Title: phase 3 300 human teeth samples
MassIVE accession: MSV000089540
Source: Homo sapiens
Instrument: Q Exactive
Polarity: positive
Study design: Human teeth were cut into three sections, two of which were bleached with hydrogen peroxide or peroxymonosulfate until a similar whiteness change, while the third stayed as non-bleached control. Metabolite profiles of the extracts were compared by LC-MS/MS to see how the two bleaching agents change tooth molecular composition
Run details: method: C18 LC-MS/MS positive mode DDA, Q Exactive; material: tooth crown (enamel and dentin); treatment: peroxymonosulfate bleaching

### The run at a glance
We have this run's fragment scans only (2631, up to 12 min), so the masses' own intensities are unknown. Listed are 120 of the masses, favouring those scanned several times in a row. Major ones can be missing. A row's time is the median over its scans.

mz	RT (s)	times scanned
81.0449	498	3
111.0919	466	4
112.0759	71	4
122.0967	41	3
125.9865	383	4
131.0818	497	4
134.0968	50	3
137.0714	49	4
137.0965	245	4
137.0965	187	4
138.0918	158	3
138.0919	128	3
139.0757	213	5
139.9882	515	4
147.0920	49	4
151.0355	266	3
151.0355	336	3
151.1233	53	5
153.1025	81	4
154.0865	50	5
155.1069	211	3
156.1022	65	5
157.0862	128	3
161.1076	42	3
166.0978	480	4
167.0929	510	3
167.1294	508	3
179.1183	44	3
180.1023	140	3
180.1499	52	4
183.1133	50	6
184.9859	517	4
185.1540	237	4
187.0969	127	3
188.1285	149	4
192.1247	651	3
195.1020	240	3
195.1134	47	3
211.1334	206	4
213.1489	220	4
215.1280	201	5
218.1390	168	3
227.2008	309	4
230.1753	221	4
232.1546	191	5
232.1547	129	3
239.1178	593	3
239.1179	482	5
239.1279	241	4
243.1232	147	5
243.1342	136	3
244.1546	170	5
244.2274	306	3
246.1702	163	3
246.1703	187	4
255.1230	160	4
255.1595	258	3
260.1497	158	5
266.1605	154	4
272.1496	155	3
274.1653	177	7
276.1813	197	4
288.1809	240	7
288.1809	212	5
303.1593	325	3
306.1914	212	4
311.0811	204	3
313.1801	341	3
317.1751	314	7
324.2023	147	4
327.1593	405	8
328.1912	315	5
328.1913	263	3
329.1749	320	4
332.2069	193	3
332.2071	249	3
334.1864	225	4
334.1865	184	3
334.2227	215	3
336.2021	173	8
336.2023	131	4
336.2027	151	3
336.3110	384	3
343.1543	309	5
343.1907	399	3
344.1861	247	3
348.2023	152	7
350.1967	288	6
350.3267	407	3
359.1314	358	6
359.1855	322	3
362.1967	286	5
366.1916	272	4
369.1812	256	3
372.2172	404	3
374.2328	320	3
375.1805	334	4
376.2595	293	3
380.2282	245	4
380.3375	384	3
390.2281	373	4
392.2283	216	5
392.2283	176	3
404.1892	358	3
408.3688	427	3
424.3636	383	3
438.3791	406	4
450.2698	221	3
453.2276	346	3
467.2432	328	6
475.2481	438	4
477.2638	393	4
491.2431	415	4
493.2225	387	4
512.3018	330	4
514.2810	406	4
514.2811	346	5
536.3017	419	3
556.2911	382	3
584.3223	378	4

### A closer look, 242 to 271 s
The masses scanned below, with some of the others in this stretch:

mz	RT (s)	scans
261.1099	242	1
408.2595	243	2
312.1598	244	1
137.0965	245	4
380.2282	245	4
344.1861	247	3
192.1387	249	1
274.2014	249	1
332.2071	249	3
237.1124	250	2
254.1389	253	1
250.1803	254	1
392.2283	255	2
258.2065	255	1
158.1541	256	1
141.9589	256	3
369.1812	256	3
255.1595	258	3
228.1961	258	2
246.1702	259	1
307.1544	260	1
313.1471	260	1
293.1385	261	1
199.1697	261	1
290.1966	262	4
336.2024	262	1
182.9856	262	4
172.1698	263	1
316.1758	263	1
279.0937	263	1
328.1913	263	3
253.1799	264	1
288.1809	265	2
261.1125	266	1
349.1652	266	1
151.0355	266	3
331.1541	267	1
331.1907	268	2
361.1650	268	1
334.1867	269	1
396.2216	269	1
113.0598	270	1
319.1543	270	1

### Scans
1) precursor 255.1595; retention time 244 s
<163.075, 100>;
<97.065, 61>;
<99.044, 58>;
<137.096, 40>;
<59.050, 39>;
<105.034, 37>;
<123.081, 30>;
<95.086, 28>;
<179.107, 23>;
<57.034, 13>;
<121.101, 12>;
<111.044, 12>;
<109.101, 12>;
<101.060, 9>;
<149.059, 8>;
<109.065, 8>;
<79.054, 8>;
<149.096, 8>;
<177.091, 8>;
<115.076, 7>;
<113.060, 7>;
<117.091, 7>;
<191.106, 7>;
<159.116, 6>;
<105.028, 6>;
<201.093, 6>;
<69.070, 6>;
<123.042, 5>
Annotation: Likely formula C14H22O4 ([M+H]+, ion C14H23O4+).
Fragment ions: 179.107 C11H15O2+ (loss of C3H8O2) | 177.091 C11H13O2+ | 159.116 C12H15+ | 149.096 C10H13O+ (loss of C4H10O3) | 137.096 C9H13O+ (loss of C5H10O3) | 121.101 C9H13+ (loss of C5H10O4) | 117.091 C6H13O2+ (loss of C8H10O2) | 115.076 C6H11O2+ (loss of C8H12O2) | 113.060 C6H9O2+ (loss of C8H14O2) | 111.044 C6H7O2+ (loss of C8H16O2) | 109.101 C8H13+ (loss of C6H10O4) | 109.065 C7H9O+ (loss of C7H14O3) | 105.034 C7H5O+ | 101.060 C5H9O2+ (loss of C9H14O2) | 99.044 C5H7O2+ (loss of C9H16O2) | 97.065 C6H9O+ (loss of C8H14O3) | 95.086 C7H11+ (loss of C7H12O4) | 79.054 C6H7+ (loss of C8H16O4) | 69.070 C5H9+ (loss of C9H14O4) | 59.050 C3H7O+ (loss of C11H16O3) | 57.034 C3H5O+ (loss of C11H18O3)

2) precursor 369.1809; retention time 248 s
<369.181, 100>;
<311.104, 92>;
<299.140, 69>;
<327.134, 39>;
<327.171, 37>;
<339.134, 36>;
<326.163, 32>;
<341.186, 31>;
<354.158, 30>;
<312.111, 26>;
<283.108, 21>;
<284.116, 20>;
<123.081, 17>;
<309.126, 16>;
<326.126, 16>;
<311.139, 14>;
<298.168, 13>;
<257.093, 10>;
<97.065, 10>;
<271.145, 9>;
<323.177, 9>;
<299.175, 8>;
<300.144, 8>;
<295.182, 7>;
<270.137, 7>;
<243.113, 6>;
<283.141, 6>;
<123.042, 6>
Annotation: Likely formula C21H24N2O4 ([M+H]+, ion C21H25N2O4+).
Fragment ions: 369.181 C21H25N2O4+ (precursor) | 354.158 C20H22N2O4+• | 341.186 C20H25N2O3+ (loss of CO) | 339.134 C19H19N2O4+ (loss of C2H6) | 327.171 C19H23N2O3+ (loss of C2H2O) | 327.134 C18H19N2O4+ (loss of C3H6) | 326.163 C19H22N2O3+• | 326.126 C18H18N2O4+• | 323.177 C20H23N2O2+ (loss of CH2O2) | 312.111 C17H16N2O4+• | 311.139 C18H19N2O3+ (loss of C3H6O) | 311.104 C17H15N2O4+ (loss of C4H10) | 299.140 C17H19N2O3+ (loss of C4H6O) | 298.168 C18H22N2O2+• | 284.116 C16H16N2O3+• | 283.108 C16H15N2O3+ (loss of C5H10O) | 271.145 C16H19N2O2+ (loss of C5H6O2) | 257.093 C14H13N2O3+ (loss of C7H12O) | 243.113 C14H15N2O2+ (loss of C7H10O2) | 97.065 C6H9O+

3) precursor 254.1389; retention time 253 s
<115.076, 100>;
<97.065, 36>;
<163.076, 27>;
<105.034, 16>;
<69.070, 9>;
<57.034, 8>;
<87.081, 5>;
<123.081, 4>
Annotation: Likely formula C13H16O4 ([M+NH4]+, ion C13H20NO4+). Likely class: Benzene and substituted derivatives.
Fragment ions: 163.076 C10H11O2+ (loss of C3H9NO2) | 115.076 C6H11O2+ (loss of C7H9NO2) | 105.034 C7H5O+ (loss of C6H15NO3) | 97.065 C6H9O+ (loss of C7H11NO3) | 87.081 C5H11O+ (loss of C8H9NO3) | 69.070 C5H9+ (loss of C8H11NO4) | 57.034 C3H5O+ (loss of C10H15NO3)

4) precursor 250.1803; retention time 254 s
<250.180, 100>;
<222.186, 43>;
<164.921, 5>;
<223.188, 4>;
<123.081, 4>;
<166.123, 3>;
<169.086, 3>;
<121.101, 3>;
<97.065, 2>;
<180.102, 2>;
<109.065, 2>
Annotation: Tentative composition C15H24NO2+.
Ranked candidates for C15H23NO2 [M+H]+: 3-ethyl-1-methyl-3-(3-oxocyclohexen-1-yl)azepan-2-one, CCC1(C2=CC(=O)CCC2)CCCCN(C)C1=O: 0.17 | CC(C)(C)C1=CC(=NO)C=C(C(C)(C)C)C1C=O: 0.13 | CCCC1N=C2C3CCC(C)(C2OC1=O)C3(C)C: 0.11 | 4-(dibutylamino)-2-hydroxybenzaldehyde, CCCCN(CCCC)c1ccc(C=O)c(O)c1: 0.05 | something else: 0.54
Fragment ions: 250.180 C15H24NO2+ (precursor) | 222.186 C14H24NO+ (loss of CO) | 180.102 C10H14NO2+ (loss of C5H10) | 166.123 C10H16NO+ (loss of C5H8O) | 121.101 C9H13+ (loss of C6H11NO2) | 109.065 C7H9O+ (loss of C8H15NO) | 97.065 C6H9O+ (loss of C9H15NO)

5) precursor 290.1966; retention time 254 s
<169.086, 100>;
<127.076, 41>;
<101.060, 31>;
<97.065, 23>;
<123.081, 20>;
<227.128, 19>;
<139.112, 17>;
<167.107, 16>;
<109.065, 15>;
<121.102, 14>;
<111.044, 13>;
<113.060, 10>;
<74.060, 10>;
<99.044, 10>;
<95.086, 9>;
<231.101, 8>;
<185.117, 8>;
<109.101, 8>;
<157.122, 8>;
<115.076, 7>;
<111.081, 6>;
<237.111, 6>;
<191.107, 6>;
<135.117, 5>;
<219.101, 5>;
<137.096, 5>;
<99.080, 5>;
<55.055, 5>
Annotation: Likely formula C14H24O5 ([M+NH4]+, ion C14H28NO5+).
Fragment ions: 227.128 C12H19O4+ | 191.107 C12H15O2+ | 185.117 C10H17O3+ (loss of C4H11NO2) | 157.122 C9H17O2+ (loss of C5H11NO3) | 139.112 C9H15O+ (loss of C5H13NO4) | 137.096 C9H13O+ | 135.117 C10H15+ | 127.076 C7H11O2+ (loss of C7H17NO3) | 121.102 C9H13+ | 115.076 C6H11O2+ (loss of C8H17NO3) | 113.060 C6H9O2+ (loss of C8H19NO3) | 111.081 C7H11O+ (loss of C7H17NO4) | 111.044 C6H7O2+ | 109.101 C8H13+ (loss of C6H15NO5) | 109.065 C7H9O+ | 101.060 C5H9O2+ (loss of C9H19NO3) | 99.080 C6H11O+ (loss of C8H17NO4) | 99.044 C5H7O2+ (loss of C9H21NO3) | 97.065 C6H9O+ (loss of C8H19NO4) | 95.086 C7H11+ (loss of C7H17NO5) | 55.055 C4H7+

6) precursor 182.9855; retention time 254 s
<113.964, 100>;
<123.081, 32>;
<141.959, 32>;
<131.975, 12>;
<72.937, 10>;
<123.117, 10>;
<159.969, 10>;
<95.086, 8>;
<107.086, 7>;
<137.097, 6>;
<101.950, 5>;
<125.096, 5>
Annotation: Reads as iron adduct ion (FeC5H7N2O2+).

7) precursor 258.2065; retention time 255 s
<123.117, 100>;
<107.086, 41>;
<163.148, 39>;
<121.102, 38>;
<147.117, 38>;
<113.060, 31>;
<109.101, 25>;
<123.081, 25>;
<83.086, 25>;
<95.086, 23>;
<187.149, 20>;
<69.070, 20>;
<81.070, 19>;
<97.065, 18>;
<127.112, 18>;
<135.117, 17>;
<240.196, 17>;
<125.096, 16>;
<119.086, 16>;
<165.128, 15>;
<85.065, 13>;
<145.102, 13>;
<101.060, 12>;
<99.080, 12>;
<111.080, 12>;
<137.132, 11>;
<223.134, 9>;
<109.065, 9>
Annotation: Likely formula C14H24O3 ([M+NH4]+, ion C14H28NO3+).
Fragment ions: 240.196 C14H26NO2+ (loss of H2O) | 187.149 C14H19+ | 165.128 C11H17O+ | 163.148 C12H19+ | 147.117 C11H15+ | 145.102 C11H13+ | 137.132 C10H17+ (loss of C4H11NO3) | 135.117 C10H15+ | 127.112 C8H15O+ (loss of C6H13NO2) | 125.096 C8H13O+ (loss of C6H15NO2) | 123.117 C9H15+ (loss of C5H13NO3) | 121.102 C9H13+ | 119.086 C9H11+ | 113.060 C6H9O2+ (loss of C8H19NO) | 111.080 C7H11O+ (loss of C7H17NO2) | 109.101 C8H13+ (loss of C6H15NO3) | 109.065 C7H9O+ | 107.086 C8H11+ | 101.060 C5H9O2+ (loss of C9H19NO) | 99.080 C6H11O+ (loss of C8H17NO2) | 97.065 C6H9O+ (loss of C8H19NO2) | 95.086 C7H11+ (loss of C7H17NO3) | 85.065 C5H9O+ (loss of C9H19NO2) | 83.086 C6H11+ (loss of C8H17NO3) | 81.070 C6H9+ (loss of C8H19NO3) | 69.070 C5H9+ (loss of C9H19NO3)

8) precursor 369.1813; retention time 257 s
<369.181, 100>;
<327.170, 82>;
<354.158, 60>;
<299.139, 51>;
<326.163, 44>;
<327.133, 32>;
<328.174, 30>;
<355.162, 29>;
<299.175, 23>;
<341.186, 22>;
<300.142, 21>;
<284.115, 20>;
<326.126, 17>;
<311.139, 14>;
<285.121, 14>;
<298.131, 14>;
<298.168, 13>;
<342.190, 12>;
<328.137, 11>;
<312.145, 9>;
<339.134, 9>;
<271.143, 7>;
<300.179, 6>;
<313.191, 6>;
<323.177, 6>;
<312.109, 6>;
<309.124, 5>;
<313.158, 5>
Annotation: Likely formula C21H24N2O4 ([M+H]+, ion C21H25N2O4+).
Fragment ions: 369.181 C21H25N2O4+ (precursor) | 354.158 C20H22N2O4+• | 341.186 C20H25N2O3+ (loss of CO) | 339.134 C19H19N2O4+ (loss of C2H6) | 326.163 C19H22N2O3+• | 326.126 C18H18N2O4+• | 323.177 C20H23N2O2+ (loss of CH2O2) | 313.191 C19H25N2O2+ (loss of C2O2) | 311.139 C18H19N2O3+ (loss of C3H6O) | 309.124 C18H17N2O3+ (loss of C3H8O) | 299.175 C18H23N2O2+ (loss of C3H2O2) | 299.139 C17H19N2O3+ (loss of C4H6O) | 298.168 C18H22N2O2+• | 284.115 C16H16N2O3+•

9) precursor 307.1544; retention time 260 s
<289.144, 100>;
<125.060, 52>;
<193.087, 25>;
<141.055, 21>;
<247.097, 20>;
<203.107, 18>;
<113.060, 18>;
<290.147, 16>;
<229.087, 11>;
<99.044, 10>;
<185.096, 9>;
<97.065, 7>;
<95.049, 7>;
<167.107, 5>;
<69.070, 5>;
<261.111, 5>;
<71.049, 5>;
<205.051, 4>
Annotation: Likely formula C17H22O5 ([M+H]+, ion C17H23O5+).
Fragment ions: 289.144 C17H21O4+ (loss of H2O) | 247.097 C14H15O4+ (loss of C3H8O) | 229.087 C14H13O3+ | 203.107 C13H15O2+ (loss of C4H8O3) | 193.087 C11H13O3+ (loss of C6H10O2) | 185.096 C13H13O+ (loss of C4H10O4) | 167.107 C10H15O2+ (loss of C7H8O3) | 141.055 C7H9O3+ (loss of C10H14O2) | 125.060 C7H9O2+ (loss of C10H14O3) | 113.060 C6H9O2+ (loss of C11H14O3) | 99.044 C5H7O2+ | 97.065 C6H9O+ | 95.049 C6H7O+ | 71.049 C4H7O+ | 69.070 C5H9+

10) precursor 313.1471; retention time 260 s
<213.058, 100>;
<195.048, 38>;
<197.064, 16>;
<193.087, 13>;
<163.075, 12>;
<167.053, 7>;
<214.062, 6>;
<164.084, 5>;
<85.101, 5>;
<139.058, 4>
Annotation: Ranked ion formulas (unconfirmed): C16H25O4S+, score 0.70. The first would be C16H24O4S as [M+H]+. Assuming C16H25O4S+: assigned ions: 213.058 C10H13O3S+, 197.064 C10H13O2S+, 195.048 C10H11O2S+, 193.087 C11H13O3+, 167.053 C9H11OS+, 163.075 C10H11O2+, 139.058 C8H11S+, 85.101 C6H13+.

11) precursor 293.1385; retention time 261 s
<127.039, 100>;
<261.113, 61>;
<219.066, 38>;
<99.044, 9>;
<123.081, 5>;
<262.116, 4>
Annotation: Tentative composition C16H21O5+.
Fragment ions: 261.113 C15H17O4+ (loss of CH4O) | 219.066 C12H11O4+ (loss of C4H10O) | 127.039 C6H7O3+ (loss of C10H14O2) | 99.044 C5H7O2+ (loss of C11H14O3)

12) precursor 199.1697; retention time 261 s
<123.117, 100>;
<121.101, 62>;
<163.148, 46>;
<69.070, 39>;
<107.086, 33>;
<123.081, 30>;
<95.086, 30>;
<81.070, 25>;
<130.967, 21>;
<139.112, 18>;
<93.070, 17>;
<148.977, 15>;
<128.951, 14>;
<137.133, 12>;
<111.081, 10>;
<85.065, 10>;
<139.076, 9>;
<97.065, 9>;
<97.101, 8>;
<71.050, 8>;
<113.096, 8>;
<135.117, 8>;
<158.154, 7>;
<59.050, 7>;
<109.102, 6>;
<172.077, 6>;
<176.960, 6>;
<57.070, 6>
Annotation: Likely formula C12H22O2 ([M+H]+, ion C12H23O2+).
Fragment ions: 163.148 C12H19+ (loss of 2 H2O) | 139.112 C9H15O+ (loss of C3H8O) | 137.133 C10H17+ (loss of C2H6O2) | 135.117 C10H15+ | 123.117 C9H15+ (loss of C3H8O2) | 121.101 C9H13+ | 113.096 C7H13O+ (loss of C5H10O) | 111.081 C7H11O+ (loss of C5H12O) | 109.102 C8H13+ (loss of C4H10O2) | 107.086 C8H11+ | 97.101 C7H13+ (loss of C5H10O2) | 97.065 C6H9O+ (loss of C6H14O) | 95.086 C7H11+ (loss of C5H12O2) | 93.070 C7H9+ | 85.065 C5H9O+ (loss of C7H14O) | 81.070 C6H9+ (loss of C6H14O2) | 71.050 C4H7O+ (loss of C8H16O) | 69.070 C5H9+ (loss of C7H14O2) | 59.050 C3H7O+ (loss of C9H16O) | 57.070 C4H9+ (loss of C8H14O2)

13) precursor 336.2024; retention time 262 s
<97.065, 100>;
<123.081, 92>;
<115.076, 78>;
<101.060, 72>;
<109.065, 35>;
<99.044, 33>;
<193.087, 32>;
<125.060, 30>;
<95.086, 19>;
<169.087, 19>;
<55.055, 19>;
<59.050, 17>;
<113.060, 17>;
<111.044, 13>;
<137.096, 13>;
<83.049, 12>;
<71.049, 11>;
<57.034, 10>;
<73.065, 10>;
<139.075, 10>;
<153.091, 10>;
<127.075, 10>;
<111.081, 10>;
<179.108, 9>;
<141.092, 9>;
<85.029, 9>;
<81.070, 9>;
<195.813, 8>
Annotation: Likely formula C15H26O7 ([M+NH4]+, ion C15H30NO7+).
Fragment ions: 179.108 C11H15O2+ | 169.087 C9H13O3+ | 153.091 C9H13O2+ | 141.092 C8H13O2+ (loss of C7H17NO5) | 139.075 C8H11O2+ | 137.096 C9H13O+ | 127.075 C7H11O2+ | 125.060 C7H9O2+ | 115.076 C6H11O2+ | 113.060 C6H9O2+ | 111.081 C7H11O+ | 111.044 C6H7O2+ | 109.065 C7H9O+ | 101.060 C5H9O2+ | 99.044 C5H7O2+ | 97.065 C6H9O+ | 95.086 C7H11+ | 85.029 C4H5O2+ | 83.049 C5H7O+ | 81.070 C6H9+ | 73.065 C4H9O+ | 71.049 C4H7O+ | 59.050 C3H7O+ | 57.034 C3H5O+ | 55.055 C4H7+

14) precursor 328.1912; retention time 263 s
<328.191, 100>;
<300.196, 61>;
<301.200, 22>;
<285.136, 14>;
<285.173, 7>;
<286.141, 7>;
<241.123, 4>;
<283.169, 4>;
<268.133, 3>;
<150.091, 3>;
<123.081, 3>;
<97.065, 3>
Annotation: Composition C20H26NO3+; not identified further.
Fragment ions: 328.191 C20H26NO3+ (precursor) | 300.196 C19H26NO2+ (loss of CO) | 285.173 C18H23NO2+• | 285.136 C17H19NO3+• | 283.169 C19H23O2+ (loss of CH3NO) | 268.133 C17H18NO2+ (loss of C3H8O) | 241.123 C16H17O2+ (loss of C4H9NO) | 150.091 C9H12NO+ (loss of C11H14O2) | 97.065 C6H9O+

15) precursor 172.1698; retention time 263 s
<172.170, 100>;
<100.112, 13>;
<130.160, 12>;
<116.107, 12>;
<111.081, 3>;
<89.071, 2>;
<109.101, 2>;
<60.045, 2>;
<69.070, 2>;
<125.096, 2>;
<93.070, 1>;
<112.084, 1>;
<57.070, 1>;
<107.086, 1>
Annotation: Likely formula C10H21NO ([M+H]+, ion C10H22NO+).
Ranked candidates for C10H21NO [M+H]+: N,N-Dibutylacetamide, CCCCN(CCCC)C(C)=O: 0.37 | N-octylacetamide, CCCCCCCCNC(C)=O: 0.09 | something else: 0.54
Fragment ions: 172.170 C10H22NO+ (precursor) | 130.160 C8H20N+ (loss of C2H2O) | 116.107 C6H14NO+ (loss of C4H8) | 109.101 C8H13+ | 100.112 C6H14N+ (loss of C4H8O) | 93.070 C7H9+ | 69.070 C5H9+ (loss of C5H13NO) | 60.045 C2H6NO+ (loss of C8H16) | 57.070 C4H9+ (loss of C6H13NO)

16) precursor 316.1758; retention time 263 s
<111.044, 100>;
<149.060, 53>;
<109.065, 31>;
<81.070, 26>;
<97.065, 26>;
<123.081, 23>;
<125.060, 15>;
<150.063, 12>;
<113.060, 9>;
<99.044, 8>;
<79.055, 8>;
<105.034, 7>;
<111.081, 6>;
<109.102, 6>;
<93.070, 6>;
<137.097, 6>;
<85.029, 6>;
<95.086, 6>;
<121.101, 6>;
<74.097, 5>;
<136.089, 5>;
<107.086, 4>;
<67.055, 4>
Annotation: Likely formula C15H22O6 ([M+NH4]+, ion C15H26NO6+).
Fragment ions: 149.060 C9H9O2+ | 137.097 C9H13O+ (loss of C6H13NO5) | 125.060 C7H9O2+ (loss of C8H17NO4) | 121.101 C9H13+ (loss of C6H13NO6) | 113.060 C6H9O2+ | 111.081 C7H11O+ | 111.044 C6H7O2+ | 109.102 C8H13+ | 109.065 C7H9O+ | 107.086 C8H11+ | 105.034 C7H5O+ | 99.044 C5H7O2+ | 97.065 C6H9O+ | 95.086 C7H11+ | 93.070 C7H9+ | 85.029 C4H5O2+ | 81.070 C6H9+ | 79.055 C6H7+ | 67.055 C5H7+

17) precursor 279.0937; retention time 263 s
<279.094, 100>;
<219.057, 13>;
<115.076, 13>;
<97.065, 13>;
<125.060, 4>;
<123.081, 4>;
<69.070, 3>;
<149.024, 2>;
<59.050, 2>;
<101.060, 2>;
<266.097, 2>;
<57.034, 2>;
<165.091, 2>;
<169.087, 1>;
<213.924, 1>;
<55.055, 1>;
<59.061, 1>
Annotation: Composition C18H16OP+; not identified further.

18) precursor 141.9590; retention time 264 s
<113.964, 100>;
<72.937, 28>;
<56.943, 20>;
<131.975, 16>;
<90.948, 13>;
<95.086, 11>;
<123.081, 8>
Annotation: Reads as iron adduct ion (FeC3H4NO2+).

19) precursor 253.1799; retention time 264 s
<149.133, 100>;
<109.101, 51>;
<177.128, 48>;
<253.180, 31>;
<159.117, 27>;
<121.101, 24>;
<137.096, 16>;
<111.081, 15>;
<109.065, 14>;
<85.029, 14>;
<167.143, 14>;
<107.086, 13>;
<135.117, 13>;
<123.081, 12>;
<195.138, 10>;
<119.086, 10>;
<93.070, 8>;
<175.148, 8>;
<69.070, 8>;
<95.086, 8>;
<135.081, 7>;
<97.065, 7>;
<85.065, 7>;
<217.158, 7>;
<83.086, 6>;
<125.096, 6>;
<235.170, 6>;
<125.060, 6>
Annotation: Level 3: related to the [M+H-H2O]+ ion of 5-(6-Methyl-6-hydroxyheptyl)furan-2(5H)-one, CC(C)(O)CCCCCC1C=CC(=O)O1, with +C3H6O (+58.0419 Da). That gives C15H25O3+. The formula is firmer than the structure.
Fragment ions: 253.180 C15H25O3+ (precursor) | 235.170 C15H23O2+ (loss of H2O) | 195.138 C12H19O2+ (loss of C3H6O) | 177.128 C12H17O+ (loss of C3H8O2) | 167.143 C11H19O+ (loss of C4H6O2) | 159.117 C12H15+ | 149.133 C11H17+ (loss of C4H8O3) | 137.096 C9H13O+ (loss of C6H12O2) | 135.117 C10H15+ (loss of C5H10O3) | 135.081 C9H11O+ (loss of C6H14O2) | 125.096 C8H13O+ (loss of C7H12O2) | 125.060 C7H9O2+ (loss of C8H16O) | 121.101 C9H13+ (loss of C6H12O3) | 119.086 C9H11+ (loss of C6H14O3) | 111.081 C7H11O+ (loss of C8H14O2) | 109.101 C8H13+ (loss of C7H12O3) | 109.065 C7H9O+ (loss of C8H16O2) | 107.086 C8H11+ (loss of C7H14O3) | 97.065 C6H9O+ (loss of C9H16O2) | 95.086 C7H11+ (loss of C8H14O3) | 93.070 C7H9+ (loss of C8H16O3) | 83.086 C6H11+ (loss of C9H14O3) | 69.070 C5H9+ (loss of C10H16O3)

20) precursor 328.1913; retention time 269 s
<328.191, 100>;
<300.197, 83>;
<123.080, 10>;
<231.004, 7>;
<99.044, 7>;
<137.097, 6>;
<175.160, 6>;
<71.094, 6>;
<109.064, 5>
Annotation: Composition C20H26NO3+; not identified further.
Fragment ions: 328.191 C20H26NO3+ (precursor) | 300.197 C19H26NO2+ (loss of CO) | 137.097 C9H13O+ (loss of C11H13NO2) | 99.044 C5H7O2+

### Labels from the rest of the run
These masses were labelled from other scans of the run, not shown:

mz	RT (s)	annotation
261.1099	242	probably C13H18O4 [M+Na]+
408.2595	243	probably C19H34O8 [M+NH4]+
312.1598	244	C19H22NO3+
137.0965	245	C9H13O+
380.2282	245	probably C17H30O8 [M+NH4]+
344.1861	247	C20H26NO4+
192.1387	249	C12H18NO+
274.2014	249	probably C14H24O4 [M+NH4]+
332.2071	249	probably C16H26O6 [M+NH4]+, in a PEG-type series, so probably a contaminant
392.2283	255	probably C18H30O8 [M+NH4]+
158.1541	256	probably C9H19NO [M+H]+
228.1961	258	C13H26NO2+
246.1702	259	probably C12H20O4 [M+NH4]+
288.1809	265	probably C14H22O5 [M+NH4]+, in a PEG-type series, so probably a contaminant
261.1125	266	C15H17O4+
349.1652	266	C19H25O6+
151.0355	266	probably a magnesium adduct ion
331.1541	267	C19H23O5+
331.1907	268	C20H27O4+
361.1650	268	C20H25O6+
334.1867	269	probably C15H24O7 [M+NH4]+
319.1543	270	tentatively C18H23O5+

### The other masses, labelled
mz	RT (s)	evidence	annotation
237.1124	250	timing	probably [M+H]+ of the molecule that gives 254.1389 (C13H16O4)
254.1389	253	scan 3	probably C13H16O4 [M+NH4]+
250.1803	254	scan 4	tentatively C15H24NO2+
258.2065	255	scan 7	probably C14H24O3 [M+NH4]+
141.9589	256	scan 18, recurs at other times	probably an iron adduct ion (perhaps background, or a peak's tail)
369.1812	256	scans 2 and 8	probably C21H24N2O4 [M+H]+
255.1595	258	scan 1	probably C14H22O4 [M+H]+
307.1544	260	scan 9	probably C17H22O5 [M+H]+
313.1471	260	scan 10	no label
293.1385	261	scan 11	tentatively C16H21O5+
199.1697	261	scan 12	probably C12H22O2 [M+H]+
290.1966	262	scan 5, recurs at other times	probably C14H24O5 [M+NH4]+ (perhaps background, or a peak's tail)
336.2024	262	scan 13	probably C15H26O7 [M+NH4]+
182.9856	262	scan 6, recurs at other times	probably an iron adduct ion (perhaps background, or a peak's tail)
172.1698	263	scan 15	probably C10H21NO [M+H]+
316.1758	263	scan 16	probably C15H22O6 [M+NH4]+
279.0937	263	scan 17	probably C18H16OP+
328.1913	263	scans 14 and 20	C20H26NO3+
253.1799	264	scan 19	C15H25O3+
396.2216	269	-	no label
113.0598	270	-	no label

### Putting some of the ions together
- At 253 s, 2 masses probably come from one molecule, C13H16O4: 254.1389 [M+NH4]+ and 237.1124 [M+H]+.